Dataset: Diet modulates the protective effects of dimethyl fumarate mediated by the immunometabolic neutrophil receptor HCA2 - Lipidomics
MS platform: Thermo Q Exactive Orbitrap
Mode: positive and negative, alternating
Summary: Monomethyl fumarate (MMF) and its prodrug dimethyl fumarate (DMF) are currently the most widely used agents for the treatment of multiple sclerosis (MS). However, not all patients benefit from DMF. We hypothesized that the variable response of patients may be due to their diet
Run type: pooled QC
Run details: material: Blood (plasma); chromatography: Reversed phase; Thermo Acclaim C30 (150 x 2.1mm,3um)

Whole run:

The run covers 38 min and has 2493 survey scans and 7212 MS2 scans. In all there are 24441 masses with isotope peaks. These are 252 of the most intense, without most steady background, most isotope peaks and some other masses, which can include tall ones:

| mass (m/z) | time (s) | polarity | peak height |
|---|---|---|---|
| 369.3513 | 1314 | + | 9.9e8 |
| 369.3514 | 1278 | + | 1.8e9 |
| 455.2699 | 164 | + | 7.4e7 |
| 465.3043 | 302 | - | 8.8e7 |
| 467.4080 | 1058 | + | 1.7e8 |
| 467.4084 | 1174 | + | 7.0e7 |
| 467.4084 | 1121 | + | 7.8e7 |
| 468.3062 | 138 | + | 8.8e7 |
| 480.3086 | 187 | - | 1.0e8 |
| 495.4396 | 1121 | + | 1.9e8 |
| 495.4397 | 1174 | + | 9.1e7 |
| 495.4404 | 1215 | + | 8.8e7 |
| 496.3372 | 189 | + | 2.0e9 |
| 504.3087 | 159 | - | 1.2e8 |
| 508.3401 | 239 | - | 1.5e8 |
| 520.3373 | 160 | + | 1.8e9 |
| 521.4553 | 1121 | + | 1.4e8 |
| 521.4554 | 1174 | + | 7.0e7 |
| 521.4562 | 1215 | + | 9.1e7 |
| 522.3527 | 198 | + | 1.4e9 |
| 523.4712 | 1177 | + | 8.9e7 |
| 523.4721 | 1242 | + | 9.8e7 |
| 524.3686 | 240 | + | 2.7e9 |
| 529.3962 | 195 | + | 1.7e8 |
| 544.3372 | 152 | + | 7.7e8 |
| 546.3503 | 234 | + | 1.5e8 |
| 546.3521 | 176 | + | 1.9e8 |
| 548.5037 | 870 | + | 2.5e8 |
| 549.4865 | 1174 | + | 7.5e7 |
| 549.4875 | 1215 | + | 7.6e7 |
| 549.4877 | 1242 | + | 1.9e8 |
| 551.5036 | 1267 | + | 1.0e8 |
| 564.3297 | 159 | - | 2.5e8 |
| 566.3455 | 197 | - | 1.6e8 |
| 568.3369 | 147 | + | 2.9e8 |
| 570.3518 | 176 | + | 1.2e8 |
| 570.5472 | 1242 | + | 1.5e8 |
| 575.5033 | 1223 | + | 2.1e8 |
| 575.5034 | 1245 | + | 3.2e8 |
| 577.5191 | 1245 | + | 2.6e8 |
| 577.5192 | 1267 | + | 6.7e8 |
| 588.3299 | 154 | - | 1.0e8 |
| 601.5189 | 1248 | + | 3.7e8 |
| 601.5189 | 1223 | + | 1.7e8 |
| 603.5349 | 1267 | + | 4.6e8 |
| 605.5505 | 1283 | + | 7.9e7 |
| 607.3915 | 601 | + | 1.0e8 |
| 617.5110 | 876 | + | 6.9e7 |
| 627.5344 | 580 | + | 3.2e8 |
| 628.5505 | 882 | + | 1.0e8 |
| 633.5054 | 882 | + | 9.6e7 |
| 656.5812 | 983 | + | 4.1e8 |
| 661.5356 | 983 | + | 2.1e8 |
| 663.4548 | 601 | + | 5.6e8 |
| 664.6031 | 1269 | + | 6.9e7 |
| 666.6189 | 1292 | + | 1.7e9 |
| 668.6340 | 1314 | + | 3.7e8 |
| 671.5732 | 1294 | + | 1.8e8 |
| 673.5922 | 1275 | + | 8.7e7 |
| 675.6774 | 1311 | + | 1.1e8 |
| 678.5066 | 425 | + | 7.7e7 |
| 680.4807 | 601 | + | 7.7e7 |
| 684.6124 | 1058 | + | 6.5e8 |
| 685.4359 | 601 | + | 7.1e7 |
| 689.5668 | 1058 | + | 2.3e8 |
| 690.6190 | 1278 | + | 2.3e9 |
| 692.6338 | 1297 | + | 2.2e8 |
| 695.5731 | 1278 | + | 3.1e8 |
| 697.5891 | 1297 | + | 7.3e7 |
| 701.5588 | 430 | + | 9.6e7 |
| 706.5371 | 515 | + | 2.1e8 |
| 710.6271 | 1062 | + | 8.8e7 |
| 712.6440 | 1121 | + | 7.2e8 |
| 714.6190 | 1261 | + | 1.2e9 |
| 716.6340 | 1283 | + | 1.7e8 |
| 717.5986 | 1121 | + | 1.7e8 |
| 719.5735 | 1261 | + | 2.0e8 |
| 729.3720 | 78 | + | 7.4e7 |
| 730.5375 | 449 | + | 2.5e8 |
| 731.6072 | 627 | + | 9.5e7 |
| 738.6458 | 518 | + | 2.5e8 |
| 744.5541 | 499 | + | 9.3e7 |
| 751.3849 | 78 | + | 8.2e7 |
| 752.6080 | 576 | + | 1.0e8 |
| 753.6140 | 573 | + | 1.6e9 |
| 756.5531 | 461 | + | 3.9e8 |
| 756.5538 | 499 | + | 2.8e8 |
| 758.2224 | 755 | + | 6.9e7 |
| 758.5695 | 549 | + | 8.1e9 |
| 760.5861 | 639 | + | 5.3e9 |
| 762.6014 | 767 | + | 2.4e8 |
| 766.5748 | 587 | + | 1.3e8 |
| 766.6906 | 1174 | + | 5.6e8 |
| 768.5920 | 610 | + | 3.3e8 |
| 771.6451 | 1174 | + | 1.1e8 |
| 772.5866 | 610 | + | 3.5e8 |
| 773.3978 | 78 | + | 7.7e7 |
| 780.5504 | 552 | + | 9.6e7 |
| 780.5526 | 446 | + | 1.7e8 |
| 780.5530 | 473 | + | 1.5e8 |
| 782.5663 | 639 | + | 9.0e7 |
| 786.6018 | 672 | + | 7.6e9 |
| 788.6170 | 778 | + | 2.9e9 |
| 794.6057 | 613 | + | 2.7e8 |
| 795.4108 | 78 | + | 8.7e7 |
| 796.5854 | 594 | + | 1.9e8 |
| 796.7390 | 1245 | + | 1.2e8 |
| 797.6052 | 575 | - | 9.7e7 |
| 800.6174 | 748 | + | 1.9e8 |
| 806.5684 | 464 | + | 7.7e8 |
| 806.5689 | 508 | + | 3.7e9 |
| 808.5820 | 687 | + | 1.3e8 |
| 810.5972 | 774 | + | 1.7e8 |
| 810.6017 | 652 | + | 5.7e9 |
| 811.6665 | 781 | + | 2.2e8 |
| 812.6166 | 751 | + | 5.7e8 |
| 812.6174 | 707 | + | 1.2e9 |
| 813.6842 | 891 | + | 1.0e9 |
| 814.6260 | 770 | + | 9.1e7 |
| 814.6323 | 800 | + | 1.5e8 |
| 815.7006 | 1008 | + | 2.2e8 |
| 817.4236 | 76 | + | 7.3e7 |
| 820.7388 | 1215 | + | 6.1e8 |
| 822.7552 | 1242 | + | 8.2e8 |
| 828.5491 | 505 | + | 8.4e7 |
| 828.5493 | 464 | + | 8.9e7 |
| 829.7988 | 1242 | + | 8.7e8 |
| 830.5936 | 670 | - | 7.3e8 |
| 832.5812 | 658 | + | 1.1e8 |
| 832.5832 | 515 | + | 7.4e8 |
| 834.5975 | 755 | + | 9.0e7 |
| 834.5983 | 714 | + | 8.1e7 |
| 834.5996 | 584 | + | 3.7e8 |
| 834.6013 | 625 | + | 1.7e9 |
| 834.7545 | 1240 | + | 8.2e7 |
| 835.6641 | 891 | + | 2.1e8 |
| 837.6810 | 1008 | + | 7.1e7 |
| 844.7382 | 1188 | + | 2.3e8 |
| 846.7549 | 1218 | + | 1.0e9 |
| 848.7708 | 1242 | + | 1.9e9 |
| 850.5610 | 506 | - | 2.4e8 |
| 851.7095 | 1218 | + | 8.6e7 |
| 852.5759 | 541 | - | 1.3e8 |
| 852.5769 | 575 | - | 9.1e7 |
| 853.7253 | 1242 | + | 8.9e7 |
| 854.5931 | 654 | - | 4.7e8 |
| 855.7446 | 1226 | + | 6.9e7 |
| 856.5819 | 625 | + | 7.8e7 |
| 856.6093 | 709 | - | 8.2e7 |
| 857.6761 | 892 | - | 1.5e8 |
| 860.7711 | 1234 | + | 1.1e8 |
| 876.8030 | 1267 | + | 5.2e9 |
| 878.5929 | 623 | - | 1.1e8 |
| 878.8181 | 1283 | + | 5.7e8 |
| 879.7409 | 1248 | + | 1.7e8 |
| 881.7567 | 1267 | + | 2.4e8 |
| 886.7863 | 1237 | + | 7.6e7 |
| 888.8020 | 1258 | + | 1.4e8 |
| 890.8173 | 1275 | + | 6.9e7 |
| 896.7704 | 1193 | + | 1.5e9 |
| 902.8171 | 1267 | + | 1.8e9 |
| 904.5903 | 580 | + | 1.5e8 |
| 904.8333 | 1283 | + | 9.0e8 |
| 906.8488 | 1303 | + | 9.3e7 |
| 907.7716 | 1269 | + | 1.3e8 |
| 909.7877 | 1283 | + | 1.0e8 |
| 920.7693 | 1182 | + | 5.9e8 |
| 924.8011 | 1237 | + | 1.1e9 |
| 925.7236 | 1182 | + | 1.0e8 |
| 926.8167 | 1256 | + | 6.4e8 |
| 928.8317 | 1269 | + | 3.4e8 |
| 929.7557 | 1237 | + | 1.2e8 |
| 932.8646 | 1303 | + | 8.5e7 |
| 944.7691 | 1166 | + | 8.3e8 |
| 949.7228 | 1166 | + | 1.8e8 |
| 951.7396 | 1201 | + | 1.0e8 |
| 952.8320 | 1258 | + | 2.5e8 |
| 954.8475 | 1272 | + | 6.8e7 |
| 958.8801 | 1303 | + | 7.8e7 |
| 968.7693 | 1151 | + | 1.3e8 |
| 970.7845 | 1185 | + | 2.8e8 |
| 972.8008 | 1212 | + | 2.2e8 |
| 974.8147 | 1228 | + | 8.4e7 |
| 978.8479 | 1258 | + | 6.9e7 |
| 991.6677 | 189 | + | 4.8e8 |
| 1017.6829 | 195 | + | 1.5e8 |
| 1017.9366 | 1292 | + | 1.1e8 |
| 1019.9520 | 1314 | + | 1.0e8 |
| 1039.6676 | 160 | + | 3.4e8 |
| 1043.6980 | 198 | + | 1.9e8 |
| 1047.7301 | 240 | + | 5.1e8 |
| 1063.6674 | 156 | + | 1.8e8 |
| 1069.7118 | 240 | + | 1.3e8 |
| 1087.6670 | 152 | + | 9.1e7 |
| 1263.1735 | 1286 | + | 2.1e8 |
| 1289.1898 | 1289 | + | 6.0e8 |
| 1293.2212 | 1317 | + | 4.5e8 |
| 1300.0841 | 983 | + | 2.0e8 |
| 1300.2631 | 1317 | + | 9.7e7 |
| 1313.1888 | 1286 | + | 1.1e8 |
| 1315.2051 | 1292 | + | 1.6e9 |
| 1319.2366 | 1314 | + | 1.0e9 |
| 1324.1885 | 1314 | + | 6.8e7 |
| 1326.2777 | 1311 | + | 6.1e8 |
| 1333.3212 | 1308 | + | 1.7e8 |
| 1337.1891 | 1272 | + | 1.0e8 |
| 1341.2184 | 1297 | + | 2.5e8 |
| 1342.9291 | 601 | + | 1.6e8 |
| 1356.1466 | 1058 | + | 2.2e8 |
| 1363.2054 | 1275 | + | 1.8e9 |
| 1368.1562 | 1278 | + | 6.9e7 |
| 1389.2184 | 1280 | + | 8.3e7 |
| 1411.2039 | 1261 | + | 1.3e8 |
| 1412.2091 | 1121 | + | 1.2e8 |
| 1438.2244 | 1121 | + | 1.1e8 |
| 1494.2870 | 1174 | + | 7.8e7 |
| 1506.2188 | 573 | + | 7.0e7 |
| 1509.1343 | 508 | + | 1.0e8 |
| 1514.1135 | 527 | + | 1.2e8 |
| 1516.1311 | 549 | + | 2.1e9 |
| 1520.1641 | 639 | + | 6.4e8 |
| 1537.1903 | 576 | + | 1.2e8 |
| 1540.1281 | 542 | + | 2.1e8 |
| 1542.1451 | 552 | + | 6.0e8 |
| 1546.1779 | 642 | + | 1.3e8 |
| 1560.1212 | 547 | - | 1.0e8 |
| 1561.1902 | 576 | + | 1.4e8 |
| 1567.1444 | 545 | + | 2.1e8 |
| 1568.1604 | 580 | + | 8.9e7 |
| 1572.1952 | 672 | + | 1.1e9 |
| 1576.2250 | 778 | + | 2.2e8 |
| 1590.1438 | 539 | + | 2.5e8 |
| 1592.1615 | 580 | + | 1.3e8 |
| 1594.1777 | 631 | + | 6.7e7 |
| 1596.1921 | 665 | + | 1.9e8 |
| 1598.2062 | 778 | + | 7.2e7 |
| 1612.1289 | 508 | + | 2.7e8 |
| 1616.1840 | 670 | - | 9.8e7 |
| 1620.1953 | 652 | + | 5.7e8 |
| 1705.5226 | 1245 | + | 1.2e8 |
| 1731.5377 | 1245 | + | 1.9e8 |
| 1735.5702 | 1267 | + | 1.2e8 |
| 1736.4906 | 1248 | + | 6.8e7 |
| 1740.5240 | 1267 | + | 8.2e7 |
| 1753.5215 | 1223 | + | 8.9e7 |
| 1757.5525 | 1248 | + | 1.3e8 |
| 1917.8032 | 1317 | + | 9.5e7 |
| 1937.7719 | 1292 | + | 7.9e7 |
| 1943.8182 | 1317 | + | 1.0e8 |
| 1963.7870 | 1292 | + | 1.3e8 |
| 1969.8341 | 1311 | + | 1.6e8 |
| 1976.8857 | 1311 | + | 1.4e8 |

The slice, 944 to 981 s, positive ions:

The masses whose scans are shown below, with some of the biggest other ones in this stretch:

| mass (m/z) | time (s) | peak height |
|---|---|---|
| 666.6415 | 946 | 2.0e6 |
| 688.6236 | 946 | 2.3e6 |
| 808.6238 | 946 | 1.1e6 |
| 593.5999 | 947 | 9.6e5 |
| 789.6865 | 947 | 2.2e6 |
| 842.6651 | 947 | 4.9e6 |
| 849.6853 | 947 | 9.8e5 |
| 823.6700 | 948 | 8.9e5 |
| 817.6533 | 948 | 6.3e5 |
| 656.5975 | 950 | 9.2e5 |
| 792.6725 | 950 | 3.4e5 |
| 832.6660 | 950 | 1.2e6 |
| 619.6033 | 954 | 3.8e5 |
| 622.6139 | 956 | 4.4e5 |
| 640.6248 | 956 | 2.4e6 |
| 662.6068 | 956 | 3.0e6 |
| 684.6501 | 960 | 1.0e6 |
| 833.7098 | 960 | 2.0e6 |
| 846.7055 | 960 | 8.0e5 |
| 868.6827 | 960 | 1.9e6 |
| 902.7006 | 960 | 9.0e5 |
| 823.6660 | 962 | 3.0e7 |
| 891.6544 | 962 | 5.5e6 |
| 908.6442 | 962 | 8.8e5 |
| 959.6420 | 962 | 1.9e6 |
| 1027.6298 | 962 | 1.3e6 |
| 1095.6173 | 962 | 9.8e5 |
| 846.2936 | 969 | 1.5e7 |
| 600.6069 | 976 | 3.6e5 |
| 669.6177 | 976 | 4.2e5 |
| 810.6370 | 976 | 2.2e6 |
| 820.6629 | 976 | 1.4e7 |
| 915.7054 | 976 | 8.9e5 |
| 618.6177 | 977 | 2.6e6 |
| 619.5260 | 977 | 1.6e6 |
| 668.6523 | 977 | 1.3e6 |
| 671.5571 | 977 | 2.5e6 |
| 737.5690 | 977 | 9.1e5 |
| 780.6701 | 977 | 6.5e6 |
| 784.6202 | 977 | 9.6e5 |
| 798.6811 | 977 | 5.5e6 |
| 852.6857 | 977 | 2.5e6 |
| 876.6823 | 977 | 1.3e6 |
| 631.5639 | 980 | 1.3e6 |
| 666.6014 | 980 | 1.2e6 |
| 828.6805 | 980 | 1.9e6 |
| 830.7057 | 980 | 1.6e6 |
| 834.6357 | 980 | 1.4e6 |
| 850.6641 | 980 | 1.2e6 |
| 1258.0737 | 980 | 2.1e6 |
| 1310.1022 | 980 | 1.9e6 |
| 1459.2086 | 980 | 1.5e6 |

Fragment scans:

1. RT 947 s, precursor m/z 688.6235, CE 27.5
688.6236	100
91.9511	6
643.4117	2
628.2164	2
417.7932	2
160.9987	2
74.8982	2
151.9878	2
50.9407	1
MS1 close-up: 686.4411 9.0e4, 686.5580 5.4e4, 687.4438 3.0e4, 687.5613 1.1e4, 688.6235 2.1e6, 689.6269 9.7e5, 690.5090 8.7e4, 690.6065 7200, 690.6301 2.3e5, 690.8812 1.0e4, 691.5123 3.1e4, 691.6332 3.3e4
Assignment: Composition C42H83NNaO4+; not identified further. Another ion of the same compound would help confirm this.

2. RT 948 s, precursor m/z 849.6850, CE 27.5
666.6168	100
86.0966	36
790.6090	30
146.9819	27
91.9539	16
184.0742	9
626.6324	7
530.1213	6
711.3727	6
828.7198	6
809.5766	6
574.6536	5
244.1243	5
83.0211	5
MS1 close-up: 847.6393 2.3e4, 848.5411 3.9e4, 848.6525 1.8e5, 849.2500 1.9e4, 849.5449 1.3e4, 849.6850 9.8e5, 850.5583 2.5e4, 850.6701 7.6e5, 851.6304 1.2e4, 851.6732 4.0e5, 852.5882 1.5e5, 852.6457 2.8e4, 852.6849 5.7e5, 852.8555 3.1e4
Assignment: [M+Na]+ of SM 43:2;O2, C48H95N2O6P. This scan alone may not settle the call. Confidence 0.91.
Peaks:
86.0966 C5H12N+
146.9819 C2H5NaO4P+
790.6090 C45H86NNaO6P+ (loss of C3H9N)

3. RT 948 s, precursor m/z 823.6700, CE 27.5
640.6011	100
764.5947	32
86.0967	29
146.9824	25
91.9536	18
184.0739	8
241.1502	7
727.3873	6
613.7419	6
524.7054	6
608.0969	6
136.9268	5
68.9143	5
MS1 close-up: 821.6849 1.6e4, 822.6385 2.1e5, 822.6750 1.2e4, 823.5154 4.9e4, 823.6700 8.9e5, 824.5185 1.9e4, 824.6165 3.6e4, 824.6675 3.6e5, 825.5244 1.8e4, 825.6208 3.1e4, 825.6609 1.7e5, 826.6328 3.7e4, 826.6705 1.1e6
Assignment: Ion C46H93N2NaO6P+, likely [M+Na]+ of C46H93N2O6P; structure open. Confidence 0.85. Class: Sphingolipids. This scan alone may not settle the call.
Peaks:
86.0967 C5H12N+
146.9824 C2H5NaO4P+
764.5947 C43H84NNaO6P+ (loss of C3H9N)

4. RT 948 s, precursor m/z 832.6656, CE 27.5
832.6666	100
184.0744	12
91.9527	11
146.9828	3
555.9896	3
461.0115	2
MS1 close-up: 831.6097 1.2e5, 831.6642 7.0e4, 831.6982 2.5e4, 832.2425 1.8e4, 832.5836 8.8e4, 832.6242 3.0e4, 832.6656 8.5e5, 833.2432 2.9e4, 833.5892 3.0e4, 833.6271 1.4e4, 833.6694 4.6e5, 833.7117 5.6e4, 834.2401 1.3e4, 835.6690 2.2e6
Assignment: Ion formula probably C47H93NO8P+. What was isolated is the M+2 isotope of that ion.

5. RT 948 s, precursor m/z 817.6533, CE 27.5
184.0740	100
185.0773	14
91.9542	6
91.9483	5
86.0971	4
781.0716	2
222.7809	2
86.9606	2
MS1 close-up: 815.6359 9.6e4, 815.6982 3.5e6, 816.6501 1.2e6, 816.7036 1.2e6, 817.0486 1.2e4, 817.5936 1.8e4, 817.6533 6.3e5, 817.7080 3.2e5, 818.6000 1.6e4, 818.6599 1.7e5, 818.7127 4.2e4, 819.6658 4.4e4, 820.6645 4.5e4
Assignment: [M+H]+ of PC 38:1, C46H90NO8P. What was isolated is the M+1 isotope of that ion. Confidence 0.93.

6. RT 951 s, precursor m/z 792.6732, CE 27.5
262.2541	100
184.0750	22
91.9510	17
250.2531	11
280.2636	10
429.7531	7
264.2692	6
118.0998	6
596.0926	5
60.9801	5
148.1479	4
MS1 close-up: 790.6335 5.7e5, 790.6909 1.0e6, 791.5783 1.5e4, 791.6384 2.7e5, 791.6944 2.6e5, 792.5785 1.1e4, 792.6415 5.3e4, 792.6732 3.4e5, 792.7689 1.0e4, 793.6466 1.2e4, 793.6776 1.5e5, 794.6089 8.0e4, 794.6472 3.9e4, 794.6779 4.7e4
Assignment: Tentatively the lipid HexCer 42:2;O2 (C48H91NO8, [M+H-H2O]+). Confidence 0.58.
Peaks:
250.2531 C17H32N+
262.2541 C18H32N+
264.2692 C18H34N+
280.2636 C18H34NO+

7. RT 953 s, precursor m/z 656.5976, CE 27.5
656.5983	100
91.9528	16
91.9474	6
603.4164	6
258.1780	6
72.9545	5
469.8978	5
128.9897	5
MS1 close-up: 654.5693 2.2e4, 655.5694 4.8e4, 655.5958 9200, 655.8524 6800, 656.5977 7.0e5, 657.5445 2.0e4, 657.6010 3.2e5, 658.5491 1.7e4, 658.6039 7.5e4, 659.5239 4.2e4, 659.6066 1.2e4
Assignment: Likely inorganic or metal-containing ion. Confidence 0.65.

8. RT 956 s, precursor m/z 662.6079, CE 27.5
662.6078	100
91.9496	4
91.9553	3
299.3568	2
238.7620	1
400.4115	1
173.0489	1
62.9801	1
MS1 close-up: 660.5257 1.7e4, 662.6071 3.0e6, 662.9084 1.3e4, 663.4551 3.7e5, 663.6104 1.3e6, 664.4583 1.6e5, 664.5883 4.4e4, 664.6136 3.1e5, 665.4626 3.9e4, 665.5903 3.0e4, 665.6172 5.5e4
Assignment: Composition C40H81NNaO4+; not identified further. Another ion of the same compound would help confirm this.

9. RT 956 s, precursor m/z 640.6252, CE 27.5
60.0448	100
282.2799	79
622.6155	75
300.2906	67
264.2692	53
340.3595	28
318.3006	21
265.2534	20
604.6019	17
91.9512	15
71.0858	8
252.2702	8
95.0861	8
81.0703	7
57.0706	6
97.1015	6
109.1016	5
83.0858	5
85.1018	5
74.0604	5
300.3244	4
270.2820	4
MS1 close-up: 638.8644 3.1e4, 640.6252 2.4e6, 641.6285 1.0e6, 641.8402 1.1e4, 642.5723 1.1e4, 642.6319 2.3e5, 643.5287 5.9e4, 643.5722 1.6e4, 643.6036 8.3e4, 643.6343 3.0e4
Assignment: Tentatively the lipid Cer 40:0;O3 (C40H81NO4, [M+H]+). Confidence 0.61.
Peaks:
57.0706 C4H9+
60.0448 C2H6NO+
71.0858 C5H11+
74.0604 C3H8NO+
81.0703 C6H9+
83.0858 C6H11+
85.1018 C6H13+
95.0861 C7H11+
97.1015 C7H13+
109.1016 C8H13+
252.2702 C17H34N+
264.2692 C18H34N+
265.2534 C18H33O+
282.2799 C18H36NO+
300.2906 C18H38NO2+
318.3006 C18H40NO3+
340.3595 C22H46NO+
604.6019 C40H78NO2+ (loss of 2 H2O)
622.6155 C40H80NO3+ (loss of H2O)

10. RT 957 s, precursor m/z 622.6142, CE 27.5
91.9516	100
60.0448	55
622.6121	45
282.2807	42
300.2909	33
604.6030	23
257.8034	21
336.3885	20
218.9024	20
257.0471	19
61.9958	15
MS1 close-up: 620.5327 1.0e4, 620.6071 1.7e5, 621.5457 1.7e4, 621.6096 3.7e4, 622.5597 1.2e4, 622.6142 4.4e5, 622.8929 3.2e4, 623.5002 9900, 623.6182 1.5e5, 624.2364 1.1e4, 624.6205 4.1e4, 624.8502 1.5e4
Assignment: Comes out with scan 9, and the two masses fit one molecule, C40H81NO4, as [M+H]+ there and [M+H-H2O]+ here. That would make the ion C40H80NO3+.

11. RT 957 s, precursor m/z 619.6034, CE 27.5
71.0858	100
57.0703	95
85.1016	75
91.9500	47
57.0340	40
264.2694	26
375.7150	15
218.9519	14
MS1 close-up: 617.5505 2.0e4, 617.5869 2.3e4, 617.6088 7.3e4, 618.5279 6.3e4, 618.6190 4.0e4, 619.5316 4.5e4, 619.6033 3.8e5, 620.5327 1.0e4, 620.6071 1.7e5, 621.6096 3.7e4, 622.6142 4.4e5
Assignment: Candidate ion formulas, none certain: C41H79O3+, score 0.57. If right, neutral C41H78O3, [M+H]+. If C41H79O3+: fragments: 85.1016 C6H13+, 71.0858 C5H11+, 57.0703 C4H9+, 57.0340 C3H5O+.

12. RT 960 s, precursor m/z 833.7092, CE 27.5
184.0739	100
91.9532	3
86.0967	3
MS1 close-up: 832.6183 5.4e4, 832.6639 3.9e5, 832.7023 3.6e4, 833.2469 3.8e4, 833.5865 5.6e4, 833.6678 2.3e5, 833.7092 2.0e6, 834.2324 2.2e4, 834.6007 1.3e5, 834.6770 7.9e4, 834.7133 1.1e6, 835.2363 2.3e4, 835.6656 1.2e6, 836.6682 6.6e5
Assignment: Ion C47H98N2O7P+, likely [M+H]+ of C47H97N2O7P; structure open. Confidence 0.83.
Peaks:
184.0739 C5H15NO4P+

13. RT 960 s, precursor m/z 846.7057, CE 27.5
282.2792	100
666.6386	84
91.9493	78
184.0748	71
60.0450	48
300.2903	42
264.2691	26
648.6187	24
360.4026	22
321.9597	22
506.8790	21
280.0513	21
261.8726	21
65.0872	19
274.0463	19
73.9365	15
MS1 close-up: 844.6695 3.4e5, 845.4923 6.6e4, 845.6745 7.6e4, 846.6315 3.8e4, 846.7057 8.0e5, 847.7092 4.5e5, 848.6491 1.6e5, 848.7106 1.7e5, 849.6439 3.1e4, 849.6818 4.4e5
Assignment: Likely siloxane background ion. This scan alone may not settle the call. Confidence 0.93.

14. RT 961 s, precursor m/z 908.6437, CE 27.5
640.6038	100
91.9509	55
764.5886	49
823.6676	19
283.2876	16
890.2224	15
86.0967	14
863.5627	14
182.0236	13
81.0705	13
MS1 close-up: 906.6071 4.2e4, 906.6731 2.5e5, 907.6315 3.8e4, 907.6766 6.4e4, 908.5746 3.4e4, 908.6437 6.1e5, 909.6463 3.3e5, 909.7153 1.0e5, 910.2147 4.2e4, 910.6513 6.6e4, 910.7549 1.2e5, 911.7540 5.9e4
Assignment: By mass alone: 86.0967 C5H12N+, 81.0705 C6H9+.

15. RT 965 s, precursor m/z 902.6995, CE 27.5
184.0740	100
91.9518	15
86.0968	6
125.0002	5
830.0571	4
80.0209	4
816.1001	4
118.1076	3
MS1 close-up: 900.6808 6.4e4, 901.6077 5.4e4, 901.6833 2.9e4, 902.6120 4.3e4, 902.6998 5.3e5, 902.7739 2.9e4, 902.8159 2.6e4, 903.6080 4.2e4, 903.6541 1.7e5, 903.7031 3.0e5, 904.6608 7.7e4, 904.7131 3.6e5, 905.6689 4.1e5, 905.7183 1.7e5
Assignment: Ion C54H97NO7P+, likely [M+H]+ of C54H96NO7P; structure open. Confidence 0.81.
Peaks:
86.0968 C5H12N+
125.0002 C2H6O4P+
184.0740 C5H15NO4P+

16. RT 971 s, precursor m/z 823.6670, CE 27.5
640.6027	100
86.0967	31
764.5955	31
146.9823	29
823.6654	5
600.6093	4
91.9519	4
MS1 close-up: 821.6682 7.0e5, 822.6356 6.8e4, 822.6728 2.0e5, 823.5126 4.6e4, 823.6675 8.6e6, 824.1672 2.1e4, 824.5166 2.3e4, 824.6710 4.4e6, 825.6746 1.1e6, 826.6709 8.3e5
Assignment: Ion C46H93N2NaO6P+, likely [M+Na]+ of C46H93N2O6P; structure open. Confidence 0.90. Class: Sphingolipids.
Peaks:
86.0967 C5H12N+
146.9823 C2H5NaO4P+
764.5955 C43H84NNaO6P+ (loss of C3H9N)
823.6654 C46H93N2NaO6P+ precursor

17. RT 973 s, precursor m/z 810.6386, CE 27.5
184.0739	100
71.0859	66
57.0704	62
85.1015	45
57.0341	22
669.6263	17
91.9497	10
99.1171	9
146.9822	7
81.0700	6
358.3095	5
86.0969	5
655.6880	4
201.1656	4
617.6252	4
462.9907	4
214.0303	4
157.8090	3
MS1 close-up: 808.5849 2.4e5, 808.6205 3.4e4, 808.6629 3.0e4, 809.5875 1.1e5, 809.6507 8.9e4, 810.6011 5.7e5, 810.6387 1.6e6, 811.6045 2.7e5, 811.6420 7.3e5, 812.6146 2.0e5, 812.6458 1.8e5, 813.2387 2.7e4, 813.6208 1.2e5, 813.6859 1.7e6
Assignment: Ion formula probably C47H89NO7P+. Confidence 0.72. Class: Glycerophospholipids.
Peaks:
57.0341 C3H5O+
57.0704 C4H9+
71.0859 C5H11+
81.0700 C6H9+
85.1015 C6H13+
86.0969 C5H12N+
99.1171 C7H15+
184.0739 C5H15NO4P+
201.1656 C15H21+

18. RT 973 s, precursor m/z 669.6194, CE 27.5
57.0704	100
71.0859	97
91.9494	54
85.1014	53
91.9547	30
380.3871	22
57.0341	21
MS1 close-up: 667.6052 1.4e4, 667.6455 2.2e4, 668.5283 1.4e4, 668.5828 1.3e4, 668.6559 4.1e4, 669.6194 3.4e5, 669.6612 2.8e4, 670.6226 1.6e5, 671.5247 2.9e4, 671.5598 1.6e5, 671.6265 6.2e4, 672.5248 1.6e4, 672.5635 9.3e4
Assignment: By mass alone: 85.1014 C6H13+, 71.0859 C5H11+, 57.0704 C4H9+, 57.0341 C3H5O+.

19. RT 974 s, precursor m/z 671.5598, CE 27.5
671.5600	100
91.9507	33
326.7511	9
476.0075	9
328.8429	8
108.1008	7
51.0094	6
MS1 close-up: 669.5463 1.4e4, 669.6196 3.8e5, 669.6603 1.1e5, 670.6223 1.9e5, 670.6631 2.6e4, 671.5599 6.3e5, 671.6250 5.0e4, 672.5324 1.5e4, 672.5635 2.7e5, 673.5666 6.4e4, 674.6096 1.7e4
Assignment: Ion formula probably C41H76NaO5+. Another ion of the same compound would help confirm this.

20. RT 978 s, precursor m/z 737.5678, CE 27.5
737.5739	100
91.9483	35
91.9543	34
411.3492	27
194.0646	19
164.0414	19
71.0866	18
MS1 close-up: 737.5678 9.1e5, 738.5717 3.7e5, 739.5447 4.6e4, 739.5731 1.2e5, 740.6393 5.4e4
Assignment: Composition C45H78NaO6+; not identified further. Another ion of the same compound would help confirm this.

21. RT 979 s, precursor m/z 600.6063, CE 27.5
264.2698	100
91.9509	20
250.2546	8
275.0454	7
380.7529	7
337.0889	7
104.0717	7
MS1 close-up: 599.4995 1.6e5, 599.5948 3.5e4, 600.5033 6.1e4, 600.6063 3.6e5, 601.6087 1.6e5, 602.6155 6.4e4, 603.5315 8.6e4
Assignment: Ion formula probably C41H78NO+. Another ion of the same compound would help confirm this. Confidence 0.71.
Peaks:
250.2546 C17H32N+
264.2698 C18H34N+

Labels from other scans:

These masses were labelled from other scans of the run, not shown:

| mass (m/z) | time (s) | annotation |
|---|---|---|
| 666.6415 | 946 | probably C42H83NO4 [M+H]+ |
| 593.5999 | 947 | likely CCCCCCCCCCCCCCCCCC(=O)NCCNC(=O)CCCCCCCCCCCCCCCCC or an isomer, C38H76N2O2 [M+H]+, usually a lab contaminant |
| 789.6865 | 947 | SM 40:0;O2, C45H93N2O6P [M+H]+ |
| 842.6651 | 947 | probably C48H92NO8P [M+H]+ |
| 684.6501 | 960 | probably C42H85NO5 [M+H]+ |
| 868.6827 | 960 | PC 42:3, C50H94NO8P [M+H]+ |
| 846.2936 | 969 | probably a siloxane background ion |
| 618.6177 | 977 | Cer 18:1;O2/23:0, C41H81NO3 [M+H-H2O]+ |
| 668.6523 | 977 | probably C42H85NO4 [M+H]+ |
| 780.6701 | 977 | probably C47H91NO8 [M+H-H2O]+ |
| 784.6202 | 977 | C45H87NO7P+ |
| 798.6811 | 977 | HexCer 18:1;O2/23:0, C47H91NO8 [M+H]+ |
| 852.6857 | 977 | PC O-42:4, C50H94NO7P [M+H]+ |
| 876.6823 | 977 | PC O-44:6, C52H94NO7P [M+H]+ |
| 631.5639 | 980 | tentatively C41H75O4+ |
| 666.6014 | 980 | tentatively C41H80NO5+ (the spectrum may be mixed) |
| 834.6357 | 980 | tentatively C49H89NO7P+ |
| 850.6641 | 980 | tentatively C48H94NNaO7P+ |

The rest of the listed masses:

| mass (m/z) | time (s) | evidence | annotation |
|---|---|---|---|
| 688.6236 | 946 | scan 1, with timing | probably [M+Na]+ of the molecule that gives 666.6415 (C42H83NO4) |
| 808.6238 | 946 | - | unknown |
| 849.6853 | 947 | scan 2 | likely SM 43:2;O2, C48H95N2O6P [M+Na]+ |
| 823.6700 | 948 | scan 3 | probably C46H93N2O6P [M+Na]+ |
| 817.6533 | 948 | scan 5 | perhaps an isotope peak of C46H91NO8P+ |
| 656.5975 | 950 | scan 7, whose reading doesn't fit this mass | unknown |
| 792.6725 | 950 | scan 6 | tentatively HexCer 42:2;O2, C48H91NO8 [M+H-H2O]+ |
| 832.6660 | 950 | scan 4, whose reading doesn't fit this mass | unknown |
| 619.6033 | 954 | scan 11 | unknown |
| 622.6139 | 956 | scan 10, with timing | probably [M+H-H2O]+ of the molecule that gives 640.6248 (tentatively Cer 40:0;O3) |
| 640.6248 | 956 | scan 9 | tentatively Cer 40:0;O3, C40H81NO4 [M+H]+ |
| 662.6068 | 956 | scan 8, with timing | probably [M+Na]+ of the molecule that gives 640.6248 (tentatively Cer 40:0;O3) |
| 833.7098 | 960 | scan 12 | probably C47H97N2O7P [M+H]+ |
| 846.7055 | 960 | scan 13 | probably a siloxane background ion |
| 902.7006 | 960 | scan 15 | probably C54H96NO7P [M+H]+ |
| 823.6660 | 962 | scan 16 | probably C46H93N2O6P [M+Na]+ |
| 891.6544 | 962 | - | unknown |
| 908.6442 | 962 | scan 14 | unknown |
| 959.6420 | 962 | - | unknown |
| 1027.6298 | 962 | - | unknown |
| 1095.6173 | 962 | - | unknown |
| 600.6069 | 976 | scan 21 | tentatively C41H78NO+ |
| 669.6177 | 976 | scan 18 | unknown |
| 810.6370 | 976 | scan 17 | tentatively C47H89NO7P+ |
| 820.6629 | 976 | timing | probably [M+Na]+ of the molecule that gives 798.6811 (HexCer 18:1;O2/23:0) |
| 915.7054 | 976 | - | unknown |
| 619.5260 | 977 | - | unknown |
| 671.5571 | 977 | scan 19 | tentatively C41H76NaO5+ |
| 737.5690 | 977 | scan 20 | probably C45H78NaO6+ |
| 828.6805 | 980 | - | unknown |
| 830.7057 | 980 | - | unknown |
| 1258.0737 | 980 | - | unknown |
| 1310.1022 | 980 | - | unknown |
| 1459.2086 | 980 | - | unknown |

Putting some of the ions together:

- At 946 s, 2 masses probably come from one molecule, C42H83NO4: 666.6415 [M+H]+ and 688.6236 [M+Na]+.
- At 956 s, 3 masses probably come from one molecule, tentatively Cer 40:0;O3 (C40H81NO4): 640.6248 [M+H]+, 662.6068 [M+Na]+ and 622.6139 [M+H-H2O]+.
- At 977 s, 2 masses probably come from one molecule, HexCer 18:1;O2/23:0 (C47H91NO8): 798.6811 [M+H]+ and 820.6629 [M+Na]+.